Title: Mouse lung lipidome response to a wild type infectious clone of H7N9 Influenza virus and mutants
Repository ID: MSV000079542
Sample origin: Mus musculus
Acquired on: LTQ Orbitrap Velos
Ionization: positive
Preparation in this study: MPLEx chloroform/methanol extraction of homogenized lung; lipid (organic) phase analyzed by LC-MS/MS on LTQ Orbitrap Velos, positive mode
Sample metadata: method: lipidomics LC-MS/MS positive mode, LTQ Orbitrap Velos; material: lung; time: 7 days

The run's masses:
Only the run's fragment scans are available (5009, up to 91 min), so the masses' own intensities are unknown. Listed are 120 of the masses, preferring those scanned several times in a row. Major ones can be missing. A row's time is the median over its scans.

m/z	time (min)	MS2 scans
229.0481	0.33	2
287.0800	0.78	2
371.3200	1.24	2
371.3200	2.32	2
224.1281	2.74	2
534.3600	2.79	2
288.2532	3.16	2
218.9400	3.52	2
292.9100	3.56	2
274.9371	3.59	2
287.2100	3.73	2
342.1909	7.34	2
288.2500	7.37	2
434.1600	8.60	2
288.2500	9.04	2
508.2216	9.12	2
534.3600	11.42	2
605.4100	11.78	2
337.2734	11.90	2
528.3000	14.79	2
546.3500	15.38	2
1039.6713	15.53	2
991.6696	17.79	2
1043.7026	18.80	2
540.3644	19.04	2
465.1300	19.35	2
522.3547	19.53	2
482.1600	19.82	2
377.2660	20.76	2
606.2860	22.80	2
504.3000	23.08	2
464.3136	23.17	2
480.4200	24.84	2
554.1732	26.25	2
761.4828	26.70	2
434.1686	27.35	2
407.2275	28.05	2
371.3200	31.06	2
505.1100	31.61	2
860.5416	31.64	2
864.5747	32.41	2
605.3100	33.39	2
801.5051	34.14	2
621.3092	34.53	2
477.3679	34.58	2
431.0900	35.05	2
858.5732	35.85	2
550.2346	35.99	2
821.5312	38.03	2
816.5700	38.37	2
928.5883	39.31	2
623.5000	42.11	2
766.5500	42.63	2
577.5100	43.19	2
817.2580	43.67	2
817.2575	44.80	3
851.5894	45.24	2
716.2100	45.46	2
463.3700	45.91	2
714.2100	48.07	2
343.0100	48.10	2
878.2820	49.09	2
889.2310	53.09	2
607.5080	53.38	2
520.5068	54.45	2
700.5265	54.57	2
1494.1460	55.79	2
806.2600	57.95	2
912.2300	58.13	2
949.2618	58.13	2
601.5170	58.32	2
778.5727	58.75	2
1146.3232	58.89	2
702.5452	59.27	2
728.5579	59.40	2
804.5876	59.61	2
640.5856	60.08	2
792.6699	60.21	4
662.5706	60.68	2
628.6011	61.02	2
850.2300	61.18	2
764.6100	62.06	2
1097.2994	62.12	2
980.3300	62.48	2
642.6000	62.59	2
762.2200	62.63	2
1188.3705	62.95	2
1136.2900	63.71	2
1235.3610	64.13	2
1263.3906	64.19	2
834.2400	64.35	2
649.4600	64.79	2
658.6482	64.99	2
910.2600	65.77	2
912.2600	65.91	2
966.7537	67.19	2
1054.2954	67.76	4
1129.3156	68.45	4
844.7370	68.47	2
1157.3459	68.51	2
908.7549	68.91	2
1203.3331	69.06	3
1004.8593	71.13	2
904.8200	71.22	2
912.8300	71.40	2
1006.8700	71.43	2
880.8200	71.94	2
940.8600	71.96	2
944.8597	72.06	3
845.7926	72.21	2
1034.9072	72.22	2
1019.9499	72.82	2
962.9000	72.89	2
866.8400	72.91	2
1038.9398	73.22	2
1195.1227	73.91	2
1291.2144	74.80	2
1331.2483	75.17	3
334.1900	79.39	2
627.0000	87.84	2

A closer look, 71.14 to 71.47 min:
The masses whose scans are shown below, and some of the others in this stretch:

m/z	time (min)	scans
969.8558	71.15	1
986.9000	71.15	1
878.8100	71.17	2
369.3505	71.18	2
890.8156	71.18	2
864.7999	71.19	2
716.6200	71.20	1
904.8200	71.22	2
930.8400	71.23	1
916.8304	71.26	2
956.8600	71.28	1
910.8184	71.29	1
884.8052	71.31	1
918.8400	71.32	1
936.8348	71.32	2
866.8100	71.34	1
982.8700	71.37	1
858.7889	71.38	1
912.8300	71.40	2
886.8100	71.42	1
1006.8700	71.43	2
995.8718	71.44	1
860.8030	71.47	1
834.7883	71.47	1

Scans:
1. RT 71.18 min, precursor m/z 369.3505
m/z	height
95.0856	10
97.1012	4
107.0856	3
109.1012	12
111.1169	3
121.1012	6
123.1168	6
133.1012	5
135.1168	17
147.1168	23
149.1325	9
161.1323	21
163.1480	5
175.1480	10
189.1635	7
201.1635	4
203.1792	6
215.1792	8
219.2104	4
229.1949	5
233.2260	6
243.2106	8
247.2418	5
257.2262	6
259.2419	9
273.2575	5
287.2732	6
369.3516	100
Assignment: Composition C27H45+; not identified further. Class: Steroids and steroid derivatives.
Peak formulas, by exact mass:
  m/z 95.0856 C7H11+
  m/z 97.1012 C7H13+
  m/z 107.0856 C8H11+
  m/z 109.1012 C8H13+
  m/z 111.1169 C8H15+
  m/z 121.1012 C9H13+
  m/z 123.1168 C9H15+
  m/z 133.1012 C10H13+
  m/z 135.1168 C10H15+
  m/z 147.1168 C11H15+
  m/z 149.1325 C11H17+
  m/z 161.1323 C12H17+
  m/z 163.1480 C12H19+
  m/z 175.1480 C13H19+ (C14H26 lost)
  m/z 189.1635 C14H21+ (C13H24 lost)
  m/z 201.1635 C15H21+ (C12H24 lost)
  m/z 203.1792 C15H23+ (C12H22 lost)
  m/z 215.1792 C16H23+ (C11H22 lost)
  m/z 219.2104 C16H27+ (C11H18 lost)
  m/z 229.1949 C17H25+ (C10H20 lost)
  m/z 233.2260 C17H29+ (C10H16 lost)
  m/z 243.2106 C18H27+ (C9H18 lost)
  m/z 247.2418 C18H31+ (C9H14 lost)
  m/z 257.2262 C19H29+ (C8H16 lost)
  m/z 259.2419 C19H31+ (C8H14 lost)
  m/z 273.2575 C20H33+ (C7H12 lost)
  m/z 287.2732 C21H35+ (C6H10 lost)
  m/z 369.3516 C27H45+ precursor

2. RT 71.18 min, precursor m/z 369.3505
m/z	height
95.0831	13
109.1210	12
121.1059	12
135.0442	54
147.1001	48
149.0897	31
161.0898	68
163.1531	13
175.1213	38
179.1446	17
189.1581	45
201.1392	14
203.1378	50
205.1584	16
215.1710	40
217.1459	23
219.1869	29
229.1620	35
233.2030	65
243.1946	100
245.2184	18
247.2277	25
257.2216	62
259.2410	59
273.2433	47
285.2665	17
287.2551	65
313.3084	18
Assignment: Composition C27H45+; not identified further. This scan alone may not settle the call. Some main peaks are unassigned, so the spectrum may be mixed.

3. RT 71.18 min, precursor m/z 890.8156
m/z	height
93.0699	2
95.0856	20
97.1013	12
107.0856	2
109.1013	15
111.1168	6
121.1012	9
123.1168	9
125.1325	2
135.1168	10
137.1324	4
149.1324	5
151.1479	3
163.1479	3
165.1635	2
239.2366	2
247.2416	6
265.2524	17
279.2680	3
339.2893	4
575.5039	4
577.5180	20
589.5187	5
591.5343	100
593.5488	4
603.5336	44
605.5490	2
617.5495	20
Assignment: Level 3: TG 53:2 | C56H104O6 | [M+NH4]+.
Peak formulas, by exact mass:
  m/z 95.0856 C7H11+
  m/z 97.1013 C7H13+
  m/z 109.1013 C8H13+
  m/z 111.1168 C8H15+
  m/z 121.1012 C9H13+
  m/z 123.1168 C9H15+
  m/z 135.1168 C10H15+
  m/z 149.1324 C11H17+
  m/z 247.2416 C18H31+
  m/z 265.2524 C18H33O+
  m/z 575.5039 C37H67O4+
  m/z 577.5180 C37H69O4+
  m/z 589.5187 C38H69O4+
  m/z 591.5343 C38H71O4+
  m/z 593.5488 C38H73O4+
  m/z 603.5336 C39H71O4+
  m/z 617.5495 C40H73O4+

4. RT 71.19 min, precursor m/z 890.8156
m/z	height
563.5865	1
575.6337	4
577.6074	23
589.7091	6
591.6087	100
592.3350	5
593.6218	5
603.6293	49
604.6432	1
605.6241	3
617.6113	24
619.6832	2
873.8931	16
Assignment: Best ion formula, uncertain: C56H108NO6+. This scan alone may not settle the call.
Peak formulas, by exact mass:
  m/z 591.6087 C40H79O2+
  m/z 593.6218 C40H81O2+

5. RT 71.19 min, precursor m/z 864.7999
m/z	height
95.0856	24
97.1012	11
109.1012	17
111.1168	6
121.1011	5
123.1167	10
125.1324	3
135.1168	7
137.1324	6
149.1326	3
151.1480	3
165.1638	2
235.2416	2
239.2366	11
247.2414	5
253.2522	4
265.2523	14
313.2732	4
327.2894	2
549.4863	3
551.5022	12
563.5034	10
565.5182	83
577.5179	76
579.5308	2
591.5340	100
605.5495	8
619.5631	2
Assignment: Level 3: TG 51:1 | C54H102O6 | [M+NH4]+.
Peak formulas, by exact mass:
  m/z 95.0856 C7H11+
  m/z 97.1012 C7H13+
  m/z 109.1012 C8H13+
  m/z 111.1168 C8H15+
  m/z 121.1011 C9H13+
  m/z 123.1167 C9H15+
  m/z 135.1168 C10H15+
  m/z 137.1324 C10H17+
  m/z 239.2366 C16H31O+
  m/z 247.2414 C18H31+
  m/z 253.2522 C17H33O+
  m/z 265.2523 C18H33O+
  m/z 551.5022 C35H67O4+
  m/z 563.5034 C36H67O4+
  m/z 565.5182 C36H69O4+
  m/z 577.5179 C37H69O4+
  m/z 591.5340 C38H71O4+
  m/z 605.5495 C39H73O4+

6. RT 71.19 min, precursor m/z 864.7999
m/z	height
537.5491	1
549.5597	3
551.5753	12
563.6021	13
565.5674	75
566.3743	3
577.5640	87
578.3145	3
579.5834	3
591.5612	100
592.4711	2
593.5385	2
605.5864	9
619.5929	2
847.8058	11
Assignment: Composition C54H106NO6+; not identified further. This scan alone may not settle the call.

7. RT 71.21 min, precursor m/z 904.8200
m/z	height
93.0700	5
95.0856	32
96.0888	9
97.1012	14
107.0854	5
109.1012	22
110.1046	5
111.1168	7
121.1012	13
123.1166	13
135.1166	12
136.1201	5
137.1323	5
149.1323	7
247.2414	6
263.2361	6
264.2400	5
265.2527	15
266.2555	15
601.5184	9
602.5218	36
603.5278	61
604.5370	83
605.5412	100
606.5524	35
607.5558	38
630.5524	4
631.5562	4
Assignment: Composition C57H108NO6+; not identified further. What was isolated is the M+2 isotope of that ion.

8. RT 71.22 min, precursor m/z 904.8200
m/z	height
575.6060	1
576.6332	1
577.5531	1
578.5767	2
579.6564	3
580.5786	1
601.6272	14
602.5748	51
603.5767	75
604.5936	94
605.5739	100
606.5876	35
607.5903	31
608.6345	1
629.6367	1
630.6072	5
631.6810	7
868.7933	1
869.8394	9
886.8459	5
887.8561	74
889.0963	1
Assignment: Best ion formula, uncertain: C57H108NO6+. What was isolated is the M+2 isotope of that ion.

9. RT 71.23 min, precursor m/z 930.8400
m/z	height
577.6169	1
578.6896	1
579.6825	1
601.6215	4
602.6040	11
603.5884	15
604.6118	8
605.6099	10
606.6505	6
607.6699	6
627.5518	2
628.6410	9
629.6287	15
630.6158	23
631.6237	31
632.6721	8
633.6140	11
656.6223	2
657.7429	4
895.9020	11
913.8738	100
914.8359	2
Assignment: Best ion formula, uncertain: C59H110NO6+. What was isolated is the M+2 isotope of that ion.

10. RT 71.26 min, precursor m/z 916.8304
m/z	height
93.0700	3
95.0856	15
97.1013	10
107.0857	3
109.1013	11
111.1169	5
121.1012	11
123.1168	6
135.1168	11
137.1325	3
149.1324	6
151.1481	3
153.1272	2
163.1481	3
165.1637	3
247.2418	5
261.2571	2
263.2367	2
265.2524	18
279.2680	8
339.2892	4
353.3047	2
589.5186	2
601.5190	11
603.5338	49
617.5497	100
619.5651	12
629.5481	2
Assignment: [M+NH4]+ of TG 55:3, C58H106O6 (rule-based lipid annotation). Only the total of carbons and double bonds is known.
Peak formulas, by exact mass:
  m/z 95.0856 C7H11+
  m/z 97.1013 C7H13+
  m/z 109.1013 C8H13+
  m/z 111.1169 C8H15+
  m/z 121.1012 C9H13+
  m/z 123.1168 C9H15+
  m/z 135.1168 C10H15+
  m/z 149.1324 C11H17+
  m/z 247.2418 C18H31+
  m/z 265.2524 C18H33O+
  m/z 279.2680 C19H35O+
  m/z 339.2892 C21H39O3+
  m/z 601.5190 C39H69O4+
  m/z 603.5338 C39H71O4+
  m/z 617.5497 C40H73O4+
  m/z 619.5651 C40H75O4+

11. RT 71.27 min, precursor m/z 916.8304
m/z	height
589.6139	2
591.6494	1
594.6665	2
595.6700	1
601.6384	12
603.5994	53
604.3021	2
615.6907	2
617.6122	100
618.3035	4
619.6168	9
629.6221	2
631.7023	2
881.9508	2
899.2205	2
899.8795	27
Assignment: Best ion formula, uncertain: C58H110NO6+.

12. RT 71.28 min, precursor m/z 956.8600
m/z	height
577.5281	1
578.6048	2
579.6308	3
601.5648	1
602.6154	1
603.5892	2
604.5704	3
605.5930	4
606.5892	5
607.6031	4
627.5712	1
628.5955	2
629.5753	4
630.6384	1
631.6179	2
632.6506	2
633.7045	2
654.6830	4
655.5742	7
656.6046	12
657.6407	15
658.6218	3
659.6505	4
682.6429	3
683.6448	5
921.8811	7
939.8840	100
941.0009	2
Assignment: Best ion formula, uncertain: C61H114NO6+. Some main peaks are unassigned, so the spectrum may be mixed.

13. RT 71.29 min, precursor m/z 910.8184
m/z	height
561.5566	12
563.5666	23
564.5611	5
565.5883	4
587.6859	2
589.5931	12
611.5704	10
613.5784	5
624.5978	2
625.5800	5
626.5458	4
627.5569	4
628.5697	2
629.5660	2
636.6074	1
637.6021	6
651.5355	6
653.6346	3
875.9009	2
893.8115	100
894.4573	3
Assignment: Best ion formula, uncertain: C59H108NO5+. This scan alone may not settle the call.

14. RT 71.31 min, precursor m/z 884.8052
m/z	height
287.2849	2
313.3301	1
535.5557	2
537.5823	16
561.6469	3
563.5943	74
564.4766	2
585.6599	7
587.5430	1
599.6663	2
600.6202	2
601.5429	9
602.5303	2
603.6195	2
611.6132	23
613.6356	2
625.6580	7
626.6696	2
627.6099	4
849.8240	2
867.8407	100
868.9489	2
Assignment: Best ion formula, uncertain: C57H106NO5+. This scan alone may not settle the call.

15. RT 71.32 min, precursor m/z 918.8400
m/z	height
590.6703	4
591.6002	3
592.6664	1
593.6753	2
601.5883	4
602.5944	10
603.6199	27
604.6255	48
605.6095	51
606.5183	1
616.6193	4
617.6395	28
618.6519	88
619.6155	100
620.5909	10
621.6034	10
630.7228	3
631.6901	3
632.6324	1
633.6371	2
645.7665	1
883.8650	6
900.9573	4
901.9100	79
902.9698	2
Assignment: Best ion formula, uncertain: C58H110NO6+. What was isolated is the M+2 isotope of that ion.

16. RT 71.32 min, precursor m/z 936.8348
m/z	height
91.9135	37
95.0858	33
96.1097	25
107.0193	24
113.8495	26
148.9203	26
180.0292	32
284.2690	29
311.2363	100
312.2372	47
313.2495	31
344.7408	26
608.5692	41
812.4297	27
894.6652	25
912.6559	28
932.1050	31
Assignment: Best ion formula, uncertain: C61H110NO5+. Another ion of the same compound would help confirm this.

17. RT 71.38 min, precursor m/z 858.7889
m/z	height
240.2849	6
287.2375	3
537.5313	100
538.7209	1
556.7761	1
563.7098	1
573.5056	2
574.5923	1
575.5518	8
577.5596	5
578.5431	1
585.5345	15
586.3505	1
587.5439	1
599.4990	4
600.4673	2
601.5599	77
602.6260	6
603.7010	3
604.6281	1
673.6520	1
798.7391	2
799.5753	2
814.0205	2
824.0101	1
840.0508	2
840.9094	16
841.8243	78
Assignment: Best ion formula, uncertain: C55H104NO5+.

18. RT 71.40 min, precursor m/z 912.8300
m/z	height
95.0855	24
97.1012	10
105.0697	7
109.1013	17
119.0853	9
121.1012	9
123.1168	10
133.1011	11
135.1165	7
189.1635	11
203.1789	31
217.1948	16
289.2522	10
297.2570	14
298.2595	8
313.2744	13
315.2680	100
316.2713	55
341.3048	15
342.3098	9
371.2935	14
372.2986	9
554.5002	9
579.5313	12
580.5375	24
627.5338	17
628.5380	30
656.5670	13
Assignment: Best ion formula, uncertain: C59H108NO5+. What was isolated is the M+2 isotope of that ion.

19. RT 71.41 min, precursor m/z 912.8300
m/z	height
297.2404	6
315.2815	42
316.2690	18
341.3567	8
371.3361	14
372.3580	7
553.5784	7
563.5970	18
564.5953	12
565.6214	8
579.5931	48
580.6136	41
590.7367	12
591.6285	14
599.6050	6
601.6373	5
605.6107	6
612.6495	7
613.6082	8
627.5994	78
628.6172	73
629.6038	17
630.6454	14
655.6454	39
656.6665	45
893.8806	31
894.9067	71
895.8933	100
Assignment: Best ion formula, uncertain: C59H108NO5+. What was isolated is the M+2 isotope of that ion.

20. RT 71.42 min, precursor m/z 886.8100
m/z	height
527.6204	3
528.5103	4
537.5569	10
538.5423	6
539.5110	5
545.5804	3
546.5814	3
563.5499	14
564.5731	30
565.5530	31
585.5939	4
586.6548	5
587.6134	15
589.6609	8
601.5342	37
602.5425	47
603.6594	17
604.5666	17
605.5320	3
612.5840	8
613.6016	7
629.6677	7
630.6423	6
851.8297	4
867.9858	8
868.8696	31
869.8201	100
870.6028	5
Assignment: Best ion formula, uncertain: C57H106NO5+. What was isolated is the M+2 isotope of that ion.

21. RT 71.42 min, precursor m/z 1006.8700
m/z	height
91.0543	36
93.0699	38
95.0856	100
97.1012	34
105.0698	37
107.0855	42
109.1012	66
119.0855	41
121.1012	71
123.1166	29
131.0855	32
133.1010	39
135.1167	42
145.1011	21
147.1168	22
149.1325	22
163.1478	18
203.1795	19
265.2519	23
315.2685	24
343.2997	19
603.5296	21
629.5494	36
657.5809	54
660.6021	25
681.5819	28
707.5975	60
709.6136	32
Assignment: Small ions: 163.1478 C12H19+, 149.1325 C11H17+, 147.1168 C11H15+, 145.1011 C11H13+, 135.1167 C10H15+, 133.1010 C10H13+, 131.0855 C10H11+, 123.1166 C9H15+, 121.1012 C9H13+, 119.0855 C9H11+, 109.1012 C8H13+, 107.0855 C8H11+, 105.0698 C8H9+, 97.1012 C7H13+, 95.0856 C7H11+, 93.0699 C7H9+, 91.0543 C7H7+. Possible markers: 91.0543 (benzyl or tropylium). Formula: undetermined. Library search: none.

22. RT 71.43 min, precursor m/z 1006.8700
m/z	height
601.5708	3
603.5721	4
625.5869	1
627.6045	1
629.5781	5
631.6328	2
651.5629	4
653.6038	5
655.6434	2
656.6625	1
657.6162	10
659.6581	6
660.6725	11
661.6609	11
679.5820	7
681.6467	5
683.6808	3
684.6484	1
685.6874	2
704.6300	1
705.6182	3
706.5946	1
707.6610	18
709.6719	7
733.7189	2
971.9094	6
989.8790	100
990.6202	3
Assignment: Best ion formula, uncertain: C65H114NO6+. What was isolated is the M+2 isotope of that ion.

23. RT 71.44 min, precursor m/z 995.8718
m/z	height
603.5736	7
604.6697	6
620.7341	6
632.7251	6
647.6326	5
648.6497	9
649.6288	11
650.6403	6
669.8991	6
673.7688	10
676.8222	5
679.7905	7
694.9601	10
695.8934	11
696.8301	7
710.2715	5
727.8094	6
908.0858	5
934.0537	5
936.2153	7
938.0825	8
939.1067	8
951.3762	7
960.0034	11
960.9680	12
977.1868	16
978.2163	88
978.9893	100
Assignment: Best ion formula, uncertain: C63H115N2O6+. Another ion of the same compound would help confirm this.

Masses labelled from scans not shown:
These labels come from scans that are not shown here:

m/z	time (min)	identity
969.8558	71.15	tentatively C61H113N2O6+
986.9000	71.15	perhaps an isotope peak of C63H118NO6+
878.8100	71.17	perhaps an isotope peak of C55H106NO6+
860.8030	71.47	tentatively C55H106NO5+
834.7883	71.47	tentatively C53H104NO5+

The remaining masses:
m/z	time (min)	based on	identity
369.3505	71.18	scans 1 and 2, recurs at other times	C27H45+ (perhaps background, or a peak's tail)
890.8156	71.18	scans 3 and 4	TG 53:2, C56H104O6 [M+NH4]+
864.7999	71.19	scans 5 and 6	TG 51:1, C54H102O6 [M+NH4]+
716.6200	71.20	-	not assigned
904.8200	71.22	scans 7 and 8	perhaps an isotope peak of C57H108NO6+
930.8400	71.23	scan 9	perhaps an isotope peak of C59H110NO6+
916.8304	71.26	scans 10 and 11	TG 55:3, C58H106O6 [M+NH4]+
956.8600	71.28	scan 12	tentatively C61H114NO6+ (the spectrum may be mixed)
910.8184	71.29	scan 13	tentatively C59H108NO5+
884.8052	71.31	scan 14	tentatively C57H106NO5+
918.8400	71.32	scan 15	perhaps an isotope peak of C58H110NO6+
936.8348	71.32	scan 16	tentatively C61H110NO5+
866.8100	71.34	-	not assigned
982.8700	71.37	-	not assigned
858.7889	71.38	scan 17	tentatively C55H104NO5+
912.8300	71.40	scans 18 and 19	perhaps an isotope peak of C59H108NO5+
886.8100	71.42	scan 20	perhaps an isotope peak of C57H106NO5+
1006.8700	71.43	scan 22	perhaps an isotope peak of C65H114NO6+
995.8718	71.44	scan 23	tentatively C63H115N2O6+